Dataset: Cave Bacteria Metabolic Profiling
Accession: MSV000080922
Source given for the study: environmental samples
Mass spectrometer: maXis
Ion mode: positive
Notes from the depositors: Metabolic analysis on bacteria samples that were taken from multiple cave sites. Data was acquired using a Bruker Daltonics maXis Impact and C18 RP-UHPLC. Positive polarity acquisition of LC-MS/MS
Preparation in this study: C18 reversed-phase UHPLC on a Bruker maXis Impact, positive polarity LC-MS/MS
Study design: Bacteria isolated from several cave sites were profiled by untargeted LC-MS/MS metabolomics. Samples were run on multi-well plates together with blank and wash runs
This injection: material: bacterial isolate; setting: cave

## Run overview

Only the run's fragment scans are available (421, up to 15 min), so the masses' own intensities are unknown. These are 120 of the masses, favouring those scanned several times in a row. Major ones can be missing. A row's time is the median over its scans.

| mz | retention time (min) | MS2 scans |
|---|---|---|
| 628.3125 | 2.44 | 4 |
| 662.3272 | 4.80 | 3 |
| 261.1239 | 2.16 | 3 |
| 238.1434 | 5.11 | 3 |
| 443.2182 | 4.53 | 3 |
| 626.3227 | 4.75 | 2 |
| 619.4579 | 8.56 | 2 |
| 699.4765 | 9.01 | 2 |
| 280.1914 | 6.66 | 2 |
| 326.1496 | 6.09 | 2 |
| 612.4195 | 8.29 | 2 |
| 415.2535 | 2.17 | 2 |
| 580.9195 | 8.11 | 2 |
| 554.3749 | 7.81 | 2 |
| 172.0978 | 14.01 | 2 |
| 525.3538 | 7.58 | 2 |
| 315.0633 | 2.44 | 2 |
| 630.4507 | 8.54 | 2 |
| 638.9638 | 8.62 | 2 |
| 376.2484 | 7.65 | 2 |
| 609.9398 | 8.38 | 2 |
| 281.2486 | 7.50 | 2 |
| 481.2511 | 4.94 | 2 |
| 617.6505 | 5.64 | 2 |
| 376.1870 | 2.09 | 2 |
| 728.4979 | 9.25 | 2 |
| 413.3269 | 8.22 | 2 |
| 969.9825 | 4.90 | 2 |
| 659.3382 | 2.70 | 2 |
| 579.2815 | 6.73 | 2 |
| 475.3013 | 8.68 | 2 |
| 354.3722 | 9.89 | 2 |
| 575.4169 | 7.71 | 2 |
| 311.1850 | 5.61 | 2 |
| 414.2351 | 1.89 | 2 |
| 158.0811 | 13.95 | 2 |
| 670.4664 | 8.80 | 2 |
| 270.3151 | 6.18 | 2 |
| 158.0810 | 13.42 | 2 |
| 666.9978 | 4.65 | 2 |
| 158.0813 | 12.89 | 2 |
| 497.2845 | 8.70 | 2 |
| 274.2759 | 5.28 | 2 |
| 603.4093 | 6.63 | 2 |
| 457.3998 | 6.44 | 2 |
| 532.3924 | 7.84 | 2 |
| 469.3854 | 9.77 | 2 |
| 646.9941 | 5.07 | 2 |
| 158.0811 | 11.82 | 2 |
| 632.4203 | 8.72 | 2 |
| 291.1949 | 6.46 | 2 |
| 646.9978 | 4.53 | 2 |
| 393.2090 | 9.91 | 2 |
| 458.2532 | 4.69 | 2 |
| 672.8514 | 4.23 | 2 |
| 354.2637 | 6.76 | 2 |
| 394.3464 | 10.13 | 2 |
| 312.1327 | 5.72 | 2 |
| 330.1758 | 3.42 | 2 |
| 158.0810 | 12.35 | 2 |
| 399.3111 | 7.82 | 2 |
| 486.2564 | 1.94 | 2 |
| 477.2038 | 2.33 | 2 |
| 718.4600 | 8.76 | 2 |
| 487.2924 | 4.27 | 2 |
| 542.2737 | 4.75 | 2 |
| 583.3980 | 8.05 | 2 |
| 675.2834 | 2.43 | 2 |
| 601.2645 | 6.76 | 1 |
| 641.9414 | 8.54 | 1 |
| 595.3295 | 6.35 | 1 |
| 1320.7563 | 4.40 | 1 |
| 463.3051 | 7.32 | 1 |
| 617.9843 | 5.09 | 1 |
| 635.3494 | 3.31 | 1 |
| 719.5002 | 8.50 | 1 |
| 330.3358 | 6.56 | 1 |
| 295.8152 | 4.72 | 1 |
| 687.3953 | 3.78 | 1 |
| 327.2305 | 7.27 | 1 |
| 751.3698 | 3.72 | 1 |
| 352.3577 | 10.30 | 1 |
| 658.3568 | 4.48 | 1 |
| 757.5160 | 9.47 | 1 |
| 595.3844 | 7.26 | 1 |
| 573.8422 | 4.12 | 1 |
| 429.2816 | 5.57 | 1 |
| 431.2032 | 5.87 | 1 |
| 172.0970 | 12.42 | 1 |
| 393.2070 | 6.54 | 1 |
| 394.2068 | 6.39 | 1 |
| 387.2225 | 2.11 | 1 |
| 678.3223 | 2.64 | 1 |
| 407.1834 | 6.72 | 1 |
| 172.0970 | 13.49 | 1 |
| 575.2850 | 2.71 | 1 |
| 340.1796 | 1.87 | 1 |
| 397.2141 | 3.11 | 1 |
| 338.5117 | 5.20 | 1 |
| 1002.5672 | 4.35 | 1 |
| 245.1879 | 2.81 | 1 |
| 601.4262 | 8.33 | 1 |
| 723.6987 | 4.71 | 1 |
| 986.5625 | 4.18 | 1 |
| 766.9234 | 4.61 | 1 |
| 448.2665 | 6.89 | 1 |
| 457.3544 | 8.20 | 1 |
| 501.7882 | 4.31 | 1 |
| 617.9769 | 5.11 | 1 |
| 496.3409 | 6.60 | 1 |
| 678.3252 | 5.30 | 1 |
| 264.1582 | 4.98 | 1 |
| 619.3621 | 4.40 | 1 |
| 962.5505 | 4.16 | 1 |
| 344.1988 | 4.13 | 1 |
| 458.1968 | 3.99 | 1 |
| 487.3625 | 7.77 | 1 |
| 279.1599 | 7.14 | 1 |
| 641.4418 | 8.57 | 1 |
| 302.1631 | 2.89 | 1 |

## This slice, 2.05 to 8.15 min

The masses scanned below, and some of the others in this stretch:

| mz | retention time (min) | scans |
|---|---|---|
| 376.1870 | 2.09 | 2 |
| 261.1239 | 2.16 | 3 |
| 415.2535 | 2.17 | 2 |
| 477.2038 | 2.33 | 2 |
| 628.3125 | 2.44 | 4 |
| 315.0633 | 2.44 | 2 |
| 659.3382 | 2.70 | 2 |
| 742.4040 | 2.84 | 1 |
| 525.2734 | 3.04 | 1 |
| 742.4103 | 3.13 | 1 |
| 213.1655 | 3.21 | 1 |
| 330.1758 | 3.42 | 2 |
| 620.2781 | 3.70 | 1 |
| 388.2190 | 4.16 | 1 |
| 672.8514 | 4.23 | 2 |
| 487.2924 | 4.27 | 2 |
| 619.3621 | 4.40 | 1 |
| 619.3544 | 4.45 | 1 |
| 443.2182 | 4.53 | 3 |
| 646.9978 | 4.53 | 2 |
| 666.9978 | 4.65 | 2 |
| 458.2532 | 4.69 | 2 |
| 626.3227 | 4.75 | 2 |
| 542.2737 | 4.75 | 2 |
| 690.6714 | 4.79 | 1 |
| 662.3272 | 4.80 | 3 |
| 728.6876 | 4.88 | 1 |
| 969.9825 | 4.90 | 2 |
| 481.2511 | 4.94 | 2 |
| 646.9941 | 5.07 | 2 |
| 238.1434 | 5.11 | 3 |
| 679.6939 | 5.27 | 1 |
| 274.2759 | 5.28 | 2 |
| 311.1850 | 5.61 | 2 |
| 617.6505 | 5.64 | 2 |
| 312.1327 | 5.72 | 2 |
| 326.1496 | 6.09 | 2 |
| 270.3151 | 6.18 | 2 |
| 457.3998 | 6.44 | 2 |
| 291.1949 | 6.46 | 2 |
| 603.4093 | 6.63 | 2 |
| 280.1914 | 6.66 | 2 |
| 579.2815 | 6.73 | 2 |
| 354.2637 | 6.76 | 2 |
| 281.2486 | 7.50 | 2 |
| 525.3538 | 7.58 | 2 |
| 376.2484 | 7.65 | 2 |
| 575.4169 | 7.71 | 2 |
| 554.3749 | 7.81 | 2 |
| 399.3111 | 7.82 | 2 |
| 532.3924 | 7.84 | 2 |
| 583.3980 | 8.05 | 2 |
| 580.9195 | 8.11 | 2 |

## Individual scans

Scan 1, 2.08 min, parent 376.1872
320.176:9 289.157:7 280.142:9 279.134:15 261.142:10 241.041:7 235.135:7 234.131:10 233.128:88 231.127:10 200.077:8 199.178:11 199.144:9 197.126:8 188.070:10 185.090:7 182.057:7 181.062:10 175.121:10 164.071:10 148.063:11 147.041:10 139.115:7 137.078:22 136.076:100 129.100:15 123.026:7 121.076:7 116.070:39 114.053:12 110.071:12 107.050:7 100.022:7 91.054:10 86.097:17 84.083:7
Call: Tentatively Pro-Tyr-Pro, O=C(NC(Cc1ccc(O)cc1)C(=O)N1CCCC1C(=O)O)C1CCCN1 or a related isomer (C19H25N3O5, [M+H]+). A better scan would help confirm this. (p = 0.57).
Peak assignments: m/z 289.157 C16H21N2O3+; m/z 279.134 C14H19N2O4+; m/z 261.142 C11H21N2O5+; m/z 233.128 C13H17N2O2+; m/z 199.144 C10H19N2O2+; m/z 188.070 C11H10NO2+; m/z 182.057 C7H8N3O3+; m/z 181.062 C8H9N2O3+; m/z 164.071 C9H10NO2+; m/z 147.041 C4H7N2O4+; m/z 136.076 C8H10NO+; m/z 121.076 C7H9N2+; m/z 116.070 C5H10NO2+; m/z 114.053 C5H8NO2+; m/z 110.071 C5H8N3+; m/z 107.050 C7H7O+; m/z 91.054 C7H7+; m/z 86.097 C5H12N+

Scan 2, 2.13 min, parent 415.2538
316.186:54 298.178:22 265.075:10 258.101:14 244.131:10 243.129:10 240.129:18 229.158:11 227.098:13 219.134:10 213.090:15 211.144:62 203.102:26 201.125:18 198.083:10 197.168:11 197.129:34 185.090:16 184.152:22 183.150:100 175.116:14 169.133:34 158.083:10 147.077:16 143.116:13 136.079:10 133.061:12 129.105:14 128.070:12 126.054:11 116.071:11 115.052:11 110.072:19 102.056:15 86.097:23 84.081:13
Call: C19H35N4O6+; most likely C19H34N4O6 as [M+H]+. No structure assigned. A better scan would help confirm this. (p = 0.82).
Peak assignments: m/z 316.186 C14H26N3O5+; m/z 298.178 C14H24N3O4+; m/z 244.131 C10H18N3O4+; m/z 243.129 C6H19N4O6+; m/z 229.158 C16H21O+; m/z 227.098 C5H15N4O6+; m/z 219.134 C9H19N2O4+; m/z 213.090 C14H13O2+; m/z 211.144 C11H19N2O2+; m/z 203.102 C8H15N2O4+; m/z 197.129 C10H17N2O2+; m/z 183.150 C10H19N2O+; m/z 169.133 C9H17N2O+; m/z 147.077 C5H11N2O3+; m/z 133.061 C4H9N2O3+; m/z 128.070 C6H10NO2+; m/z 116.071 C5H10NO2+; m/z 115.052 C4H7N2O2+; m/z 110.072 C5H8N3+; m/z 102.056 C4H8NO2+; m/z 86.097 C5H12N+; m/z 84.081 C5H10N+

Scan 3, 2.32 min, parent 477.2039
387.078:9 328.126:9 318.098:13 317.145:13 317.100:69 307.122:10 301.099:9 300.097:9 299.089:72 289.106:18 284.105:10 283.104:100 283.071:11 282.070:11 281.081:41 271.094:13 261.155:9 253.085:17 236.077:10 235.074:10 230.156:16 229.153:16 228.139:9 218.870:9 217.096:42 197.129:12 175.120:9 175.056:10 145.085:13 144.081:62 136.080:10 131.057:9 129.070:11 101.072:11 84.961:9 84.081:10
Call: Fragments with one fitting formula: 101.072 C4H9N2O+, 84.081 C5H10N+.

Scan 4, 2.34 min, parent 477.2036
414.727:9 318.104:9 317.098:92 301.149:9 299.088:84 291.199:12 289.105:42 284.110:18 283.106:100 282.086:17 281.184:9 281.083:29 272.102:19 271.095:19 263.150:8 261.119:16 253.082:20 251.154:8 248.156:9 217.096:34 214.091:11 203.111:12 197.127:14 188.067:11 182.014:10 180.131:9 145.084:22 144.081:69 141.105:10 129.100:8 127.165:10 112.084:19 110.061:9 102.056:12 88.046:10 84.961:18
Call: Fragments with one fitting formula: 102.056 C4H8NO2+.

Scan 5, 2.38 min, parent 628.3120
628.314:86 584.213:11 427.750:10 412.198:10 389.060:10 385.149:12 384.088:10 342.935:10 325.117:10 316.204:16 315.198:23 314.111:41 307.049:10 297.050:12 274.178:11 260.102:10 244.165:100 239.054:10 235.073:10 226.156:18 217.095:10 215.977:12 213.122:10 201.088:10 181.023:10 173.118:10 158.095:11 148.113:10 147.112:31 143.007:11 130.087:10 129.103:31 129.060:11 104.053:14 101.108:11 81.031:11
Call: C27H46N7O8S+; most likely C27H45N7O8S as [M+H]+. No structure assigned. (p = 0.90). Likely class: Polypeptides. A better scan would help confirm this.
Candidates for C27H45N7O8S [M+H]+, with the chance of each: CSCCC(NC(=O)C(C)NC(=O)C1CCC(=O)N1)C(=O)NC(C)C(=O)N1CCCC1C(=O)NC(CCCCN)C(=O)O (in silico) (18%); not listed (82%)
Peak assignments: m/z 628.314 precursor; m/z 244.165 C11H22N3O3+; m/z 226.156 C11H20N3O2+; m/z 173.118 C9H17O3+; m/z 158.095 C11H12N+; m/z 147.112 C6H15N2O2+; m/z 130.087 C6H12NO2+; m/z 129.103 C6H13N2O+; m/z 104.053 C4H10NS+; m/z 101.108 C5H13N2+

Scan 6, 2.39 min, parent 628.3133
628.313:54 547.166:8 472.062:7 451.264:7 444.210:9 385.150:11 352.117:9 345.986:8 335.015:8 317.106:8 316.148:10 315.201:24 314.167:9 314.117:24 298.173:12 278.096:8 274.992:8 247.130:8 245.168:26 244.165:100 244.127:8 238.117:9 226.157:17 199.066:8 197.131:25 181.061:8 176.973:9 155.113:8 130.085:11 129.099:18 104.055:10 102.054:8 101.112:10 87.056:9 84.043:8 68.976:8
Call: C27H46N7O8S+; most likely C27H45N7O8S as [M+H]+. No structure assigned. A better scan would help confirm this. (p = 0.88).
Candidates for C27H45N7O8S [M+H]+, with the chance of each: CSCCC(NC(=O)C(C)NC(=O)C1CCC(=O)N1)C(=O)NC(C)C(=O)N1CCCC1C(=O)NC(CCCCN)C(=O)O (in silico) (16%); not listed (84%)
Peak assignments: m/z 628.313 precursor; m/z 345.986 C7H4N7O8S+; m/z 244.165 C11H22N3O3+; m/z 181.061 C8H9N2O3+; m/z 104.055 C4H10NS+; m/z 87.056 C3H7N2O+

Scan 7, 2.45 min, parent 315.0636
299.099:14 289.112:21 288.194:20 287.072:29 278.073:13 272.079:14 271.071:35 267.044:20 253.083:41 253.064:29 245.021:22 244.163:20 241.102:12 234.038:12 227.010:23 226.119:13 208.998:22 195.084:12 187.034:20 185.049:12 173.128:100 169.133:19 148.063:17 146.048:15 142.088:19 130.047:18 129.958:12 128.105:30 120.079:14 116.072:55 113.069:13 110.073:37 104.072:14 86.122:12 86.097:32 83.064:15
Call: Fragments with one fitting formula: 116.072 C5H10NO2+, 104.072 C4H10NO2+, 86.097 C5H12N+.

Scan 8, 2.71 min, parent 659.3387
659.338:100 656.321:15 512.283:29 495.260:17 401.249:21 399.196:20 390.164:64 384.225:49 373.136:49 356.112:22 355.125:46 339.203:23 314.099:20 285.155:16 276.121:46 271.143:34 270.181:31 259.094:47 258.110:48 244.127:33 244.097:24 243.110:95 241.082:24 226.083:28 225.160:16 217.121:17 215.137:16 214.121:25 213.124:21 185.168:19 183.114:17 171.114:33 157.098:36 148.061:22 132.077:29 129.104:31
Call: C27H47N8O11+; most likely C27H46N8O11 as [M+H]+. No structure assigned. (p = 0.86).
Candidates for C27H46N8O11 [M+H]+, with the chance of each: CCC(C)C(N)C(=O)NCC(=O)NC(C(=O)NC(CC(N)=O)C(=O)NC(CCC(N)=O)C(=O)NC(CCC(=O)O)C(=O)O)C(C)C (in silico) (16%); not listed (84%)
Peak assignments: m/z 659.338 precursor; m/z 270.181 C13H24N3O3+; m/z 225.160 C12H21N2O2+; m/z 213.124 C10H17N2O3+; m/z 183.114 C9H15N2O2+; m/z 171.114 C8H15N2O2+; m/z 157.098 C7H13N2O2+; m/z 132.077 C4H10N3O2+; m/z 129.104 C6H13N2O+

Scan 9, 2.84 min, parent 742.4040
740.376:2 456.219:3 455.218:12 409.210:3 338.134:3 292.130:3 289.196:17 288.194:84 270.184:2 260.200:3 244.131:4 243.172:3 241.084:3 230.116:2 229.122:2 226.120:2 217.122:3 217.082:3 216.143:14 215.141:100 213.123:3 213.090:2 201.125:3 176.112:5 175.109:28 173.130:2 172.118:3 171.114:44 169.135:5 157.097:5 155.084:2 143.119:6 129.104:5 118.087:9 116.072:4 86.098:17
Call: Fragments with one fitting formula: 118.087 C5H12NO2+, 86.098 C5H12N+.

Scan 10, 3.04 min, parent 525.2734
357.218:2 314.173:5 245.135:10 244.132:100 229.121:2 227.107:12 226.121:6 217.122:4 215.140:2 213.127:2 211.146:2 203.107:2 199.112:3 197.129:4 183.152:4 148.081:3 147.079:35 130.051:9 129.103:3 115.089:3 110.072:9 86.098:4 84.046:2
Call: C23H37N6O8+; most likely C23H36N6O8 as [M+H]+. No structure assigned. (p = 0.87). Likely class: Polypeptides.
Candidates for C23H36N6O8 [M+H]+, with the chance of each: CC(C)CC(NC(=O)CNC(=O)C1CCC(=O)N1)C(=O)N1CCCC1C(=O)NC(CCC(N)=O)C(=O)O (in silico) (6%); CCC(C)C(NC(=O)CNC(=O)C1CCC(=O)N1)C(=O)N1CCCC1C(=O)NC(CCC(N)=O)C(=O)O (in silico) (4%); not listed (90%)
Peak assignments: m/z 244.132 C15H18NO2+; m/z 227.107 C15H15O2+; m/z 130.051 C5H8NO3+; m/z 110.072 C5H8N3+

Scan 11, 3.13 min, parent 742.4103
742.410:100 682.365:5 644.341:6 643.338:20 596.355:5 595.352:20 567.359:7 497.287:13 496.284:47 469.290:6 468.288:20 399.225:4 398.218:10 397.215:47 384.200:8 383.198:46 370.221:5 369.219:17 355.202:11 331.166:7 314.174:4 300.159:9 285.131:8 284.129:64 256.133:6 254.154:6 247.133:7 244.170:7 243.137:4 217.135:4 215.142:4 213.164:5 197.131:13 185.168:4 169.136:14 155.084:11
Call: Candidate ion formulas, none certain: C41H60NO11+ 0.23; C36H60N3O13+ 0.18.

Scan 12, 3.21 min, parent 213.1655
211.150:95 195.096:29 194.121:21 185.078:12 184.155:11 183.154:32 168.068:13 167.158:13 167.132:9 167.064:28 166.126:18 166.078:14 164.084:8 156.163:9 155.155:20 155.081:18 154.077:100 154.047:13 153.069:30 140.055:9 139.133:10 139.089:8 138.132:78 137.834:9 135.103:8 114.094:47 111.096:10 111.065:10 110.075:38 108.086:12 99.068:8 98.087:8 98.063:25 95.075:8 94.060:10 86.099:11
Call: Losses from the precursor: CH2O to 183.154, C2H5NO2 to 138.132.

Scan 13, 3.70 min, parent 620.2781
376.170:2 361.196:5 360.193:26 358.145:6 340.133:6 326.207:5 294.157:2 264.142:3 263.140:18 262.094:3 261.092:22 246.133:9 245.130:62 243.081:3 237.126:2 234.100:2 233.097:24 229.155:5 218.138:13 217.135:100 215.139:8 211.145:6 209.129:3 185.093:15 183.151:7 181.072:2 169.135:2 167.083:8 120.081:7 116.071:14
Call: C29H42N5O8S+; most likely C29H41N5O8S as [M+H]+. No structure assigned. (p = 0.93). Likely class: Polypeptides. A better scan would help confirm this.
Candidates for C29H41N5O8S [M+H]+, with the chance of each: CSCCC(NC(=O)C(N)CCC(=O)O)C(=O)N1CCCC1C(=O)NC(Cc1ccccc1)C(=O)N1CCCC1C(=O)O (in silico) (21%); not listed (79%)
Peak assignments: m/z 229.155 C11H21N2O3+; m/z 215.139 C10H19N2O3+; m/z 211.145 C11H19N2O2+; m/z 185.093 C8H13N2O3+; m/z 183.151 C10H19N2O+; m/z 167.083 C8H11N2O2+; m/z 120.081 C8H10N+; m/z 116.071 C5H10NO2+

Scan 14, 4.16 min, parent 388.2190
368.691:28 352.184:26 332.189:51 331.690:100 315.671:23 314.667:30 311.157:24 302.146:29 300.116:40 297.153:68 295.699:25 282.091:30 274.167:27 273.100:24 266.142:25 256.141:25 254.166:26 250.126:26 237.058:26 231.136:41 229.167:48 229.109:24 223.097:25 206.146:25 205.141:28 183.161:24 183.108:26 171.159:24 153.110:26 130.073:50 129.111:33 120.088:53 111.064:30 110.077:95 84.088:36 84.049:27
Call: Losses from the precursor: C3H9NO2 to 297.153. Fragments with one fitting formula: 171.159 C8H19N4+.

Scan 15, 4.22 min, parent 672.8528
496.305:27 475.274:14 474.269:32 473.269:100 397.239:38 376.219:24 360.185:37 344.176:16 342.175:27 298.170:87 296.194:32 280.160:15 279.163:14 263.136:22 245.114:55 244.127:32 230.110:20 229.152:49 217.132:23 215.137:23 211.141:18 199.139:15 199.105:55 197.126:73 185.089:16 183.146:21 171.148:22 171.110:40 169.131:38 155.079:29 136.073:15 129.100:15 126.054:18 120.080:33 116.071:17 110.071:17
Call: Fragments with one fitting formula: 116.071 C5H10NO2+.

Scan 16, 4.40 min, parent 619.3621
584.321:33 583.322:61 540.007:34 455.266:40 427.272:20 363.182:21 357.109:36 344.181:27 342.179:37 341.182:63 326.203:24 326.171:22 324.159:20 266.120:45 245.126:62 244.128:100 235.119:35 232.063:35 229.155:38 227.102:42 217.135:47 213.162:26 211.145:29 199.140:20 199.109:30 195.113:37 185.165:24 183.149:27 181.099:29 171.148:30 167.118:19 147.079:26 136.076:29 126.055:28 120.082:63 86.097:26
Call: Losses from the precursor: H2O + NH3 to 584.321. Fragments with one fitting formula: 86.097 C5H12N+.

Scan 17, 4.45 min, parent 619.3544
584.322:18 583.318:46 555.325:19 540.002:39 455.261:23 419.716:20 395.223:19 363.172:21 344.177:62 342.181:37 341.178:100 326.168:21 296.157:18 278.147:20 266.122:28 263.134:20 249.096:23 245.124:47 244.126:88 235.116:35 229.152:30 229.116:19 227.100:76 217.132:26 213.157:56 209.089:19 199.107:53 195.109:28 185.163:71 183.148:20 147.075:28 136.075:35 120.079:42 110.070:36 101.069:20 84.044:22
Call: Fragments with one fitting formula: 147.075 C5H11N2O3+, 101.069 C4H9N2O+.

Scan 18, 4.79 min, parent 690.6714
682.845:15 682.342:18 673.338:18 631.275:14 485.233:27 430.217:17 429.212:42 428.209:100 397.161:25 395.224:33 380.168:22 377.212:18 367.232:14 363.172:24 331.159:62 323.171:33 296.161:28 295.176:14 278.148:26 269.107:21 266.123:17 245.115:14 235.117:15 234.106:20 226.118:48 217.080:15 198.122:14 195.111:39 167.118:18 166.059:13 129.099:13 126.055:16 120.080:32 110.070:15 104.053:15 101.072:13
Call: Fragments with one fitting formula: 101.072 C4H9N2O+.

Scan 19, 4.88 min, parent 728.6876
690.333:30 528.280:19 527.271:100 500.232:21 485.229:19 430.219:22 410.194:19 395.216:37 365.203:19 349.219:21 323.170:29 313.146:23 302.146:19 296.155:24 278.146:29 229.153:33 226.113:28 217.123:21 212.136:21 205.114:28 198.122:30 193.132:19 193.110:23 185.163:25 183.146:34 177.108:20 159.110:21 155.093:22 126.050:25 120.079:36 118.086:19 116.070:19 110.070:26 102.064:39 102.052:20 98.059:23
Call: Fragments with one fitting formula: 118.086 C5H12NO2+, 116.070 C5H10NO2+, 102.064 C3H8N3O+.

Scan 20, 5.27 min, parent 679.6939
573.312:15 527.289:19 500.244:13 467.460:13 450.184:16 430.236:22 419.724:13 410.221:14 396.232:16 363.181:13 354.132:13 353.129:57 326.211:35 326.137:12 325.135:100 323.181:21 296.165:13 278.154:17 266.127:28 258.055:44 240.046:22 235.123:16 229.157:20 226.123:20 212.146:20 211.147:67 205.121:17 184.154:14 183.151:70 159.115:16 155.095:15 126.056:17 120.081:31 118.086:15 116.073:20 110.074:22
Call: Fragments with one fitting formula: 120.081 C8H10N+, 118.086 C5H12NO2+.

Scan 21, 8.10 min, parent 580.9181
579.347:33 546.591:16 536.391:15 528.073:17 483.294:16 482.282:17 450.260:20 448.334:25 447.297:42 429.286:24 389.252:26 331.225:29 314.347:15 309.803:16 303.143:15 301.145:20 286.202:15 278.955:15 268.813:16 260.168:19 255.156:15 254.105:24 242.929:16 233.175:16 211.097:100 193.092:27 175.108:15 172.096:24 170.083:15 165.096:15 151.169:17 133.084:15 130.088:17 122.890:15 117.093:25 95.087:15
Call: Fragments with one fitting formula: 117.093 C6H13O2+, 95.087 C7H11+.

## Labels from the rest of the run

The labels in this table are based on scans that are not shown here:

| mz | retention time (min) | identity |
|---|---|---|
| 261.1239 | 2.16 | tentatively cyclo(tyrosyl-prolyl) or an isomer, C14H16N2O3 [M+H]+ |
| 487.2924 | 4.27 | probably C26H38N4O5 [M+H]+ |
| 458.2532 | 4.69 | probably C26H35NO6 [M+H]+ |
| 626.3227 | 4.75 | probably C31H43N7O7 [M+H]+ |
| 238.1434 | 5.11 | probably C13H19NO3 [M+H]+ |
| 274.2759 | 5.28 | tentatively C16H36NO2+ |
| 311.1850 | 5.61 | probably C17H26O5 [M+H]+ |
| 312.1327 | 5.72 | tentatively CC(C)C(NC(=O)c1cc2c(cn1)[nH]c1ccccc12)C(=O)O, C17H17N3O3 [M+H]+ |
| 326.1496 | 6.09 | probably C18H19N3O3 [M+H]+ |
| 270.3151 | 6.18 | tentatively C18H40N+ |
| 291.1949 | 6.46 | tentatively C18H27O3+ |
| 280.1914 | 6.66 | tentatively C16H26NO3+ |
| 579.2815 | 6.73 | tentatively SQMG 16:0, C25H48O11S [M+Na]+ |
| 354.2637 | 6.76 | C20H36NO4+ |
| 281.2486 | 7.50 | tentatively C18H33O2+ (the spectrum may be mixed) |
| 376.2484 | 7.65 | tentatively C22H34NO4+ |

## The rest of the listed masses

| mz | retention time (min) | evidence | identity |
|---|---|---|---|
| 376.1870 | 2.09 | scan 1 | tentatively Pro-Tyr-Pro or an isomer, C19H25N3O5 [M+H]+ |
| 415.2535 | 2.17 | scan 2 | probably C19H34N4O6 [M+H]+ |
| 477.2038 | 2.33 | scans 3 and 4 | no label |
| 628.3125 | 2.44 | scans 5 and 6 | probably C27H45N7O8S [M+H]+ |
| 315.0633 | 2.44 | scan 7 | no label |
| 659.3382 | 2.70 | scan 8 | probably C27H46N8O11 [M+H]+ |
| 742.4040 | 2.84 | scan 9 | no label |
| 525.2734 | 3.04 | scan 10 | probably C23H36N6O8 [M+H]+ |
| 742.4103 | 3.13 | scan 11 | no label |
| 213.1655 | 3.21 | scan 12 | no label |
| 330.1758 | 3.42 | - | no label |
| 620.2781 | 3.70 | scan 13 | probably C29H41N5O8S [M+H]+ |
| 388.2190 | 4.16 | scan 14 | no label |
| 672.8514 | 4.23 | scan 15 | no label |
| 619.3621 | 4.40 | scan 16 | no label |
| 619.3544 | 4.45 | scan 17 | no label |
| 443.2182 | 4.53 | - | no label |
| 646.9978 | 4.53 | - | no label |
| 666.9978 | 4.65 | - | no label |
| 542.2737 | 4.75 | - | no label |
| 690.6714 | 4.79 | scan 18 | no label |
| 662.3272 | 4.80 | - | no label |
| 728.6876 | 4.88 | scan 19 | no label |
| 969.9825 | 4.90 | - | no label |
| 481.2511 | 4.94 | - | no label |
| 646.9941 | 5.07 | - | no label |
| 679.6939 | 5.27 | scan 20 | no label |
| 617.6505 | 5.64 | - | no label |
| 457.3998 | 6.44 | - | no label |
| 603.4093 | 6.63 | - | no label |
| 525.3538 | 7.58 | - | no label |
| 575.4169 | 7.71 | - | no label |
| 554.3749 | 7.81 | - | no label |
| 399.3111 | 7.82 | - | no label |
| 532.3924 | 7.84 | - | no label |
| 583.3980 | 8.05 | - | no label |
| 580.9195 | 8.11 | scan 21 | no label |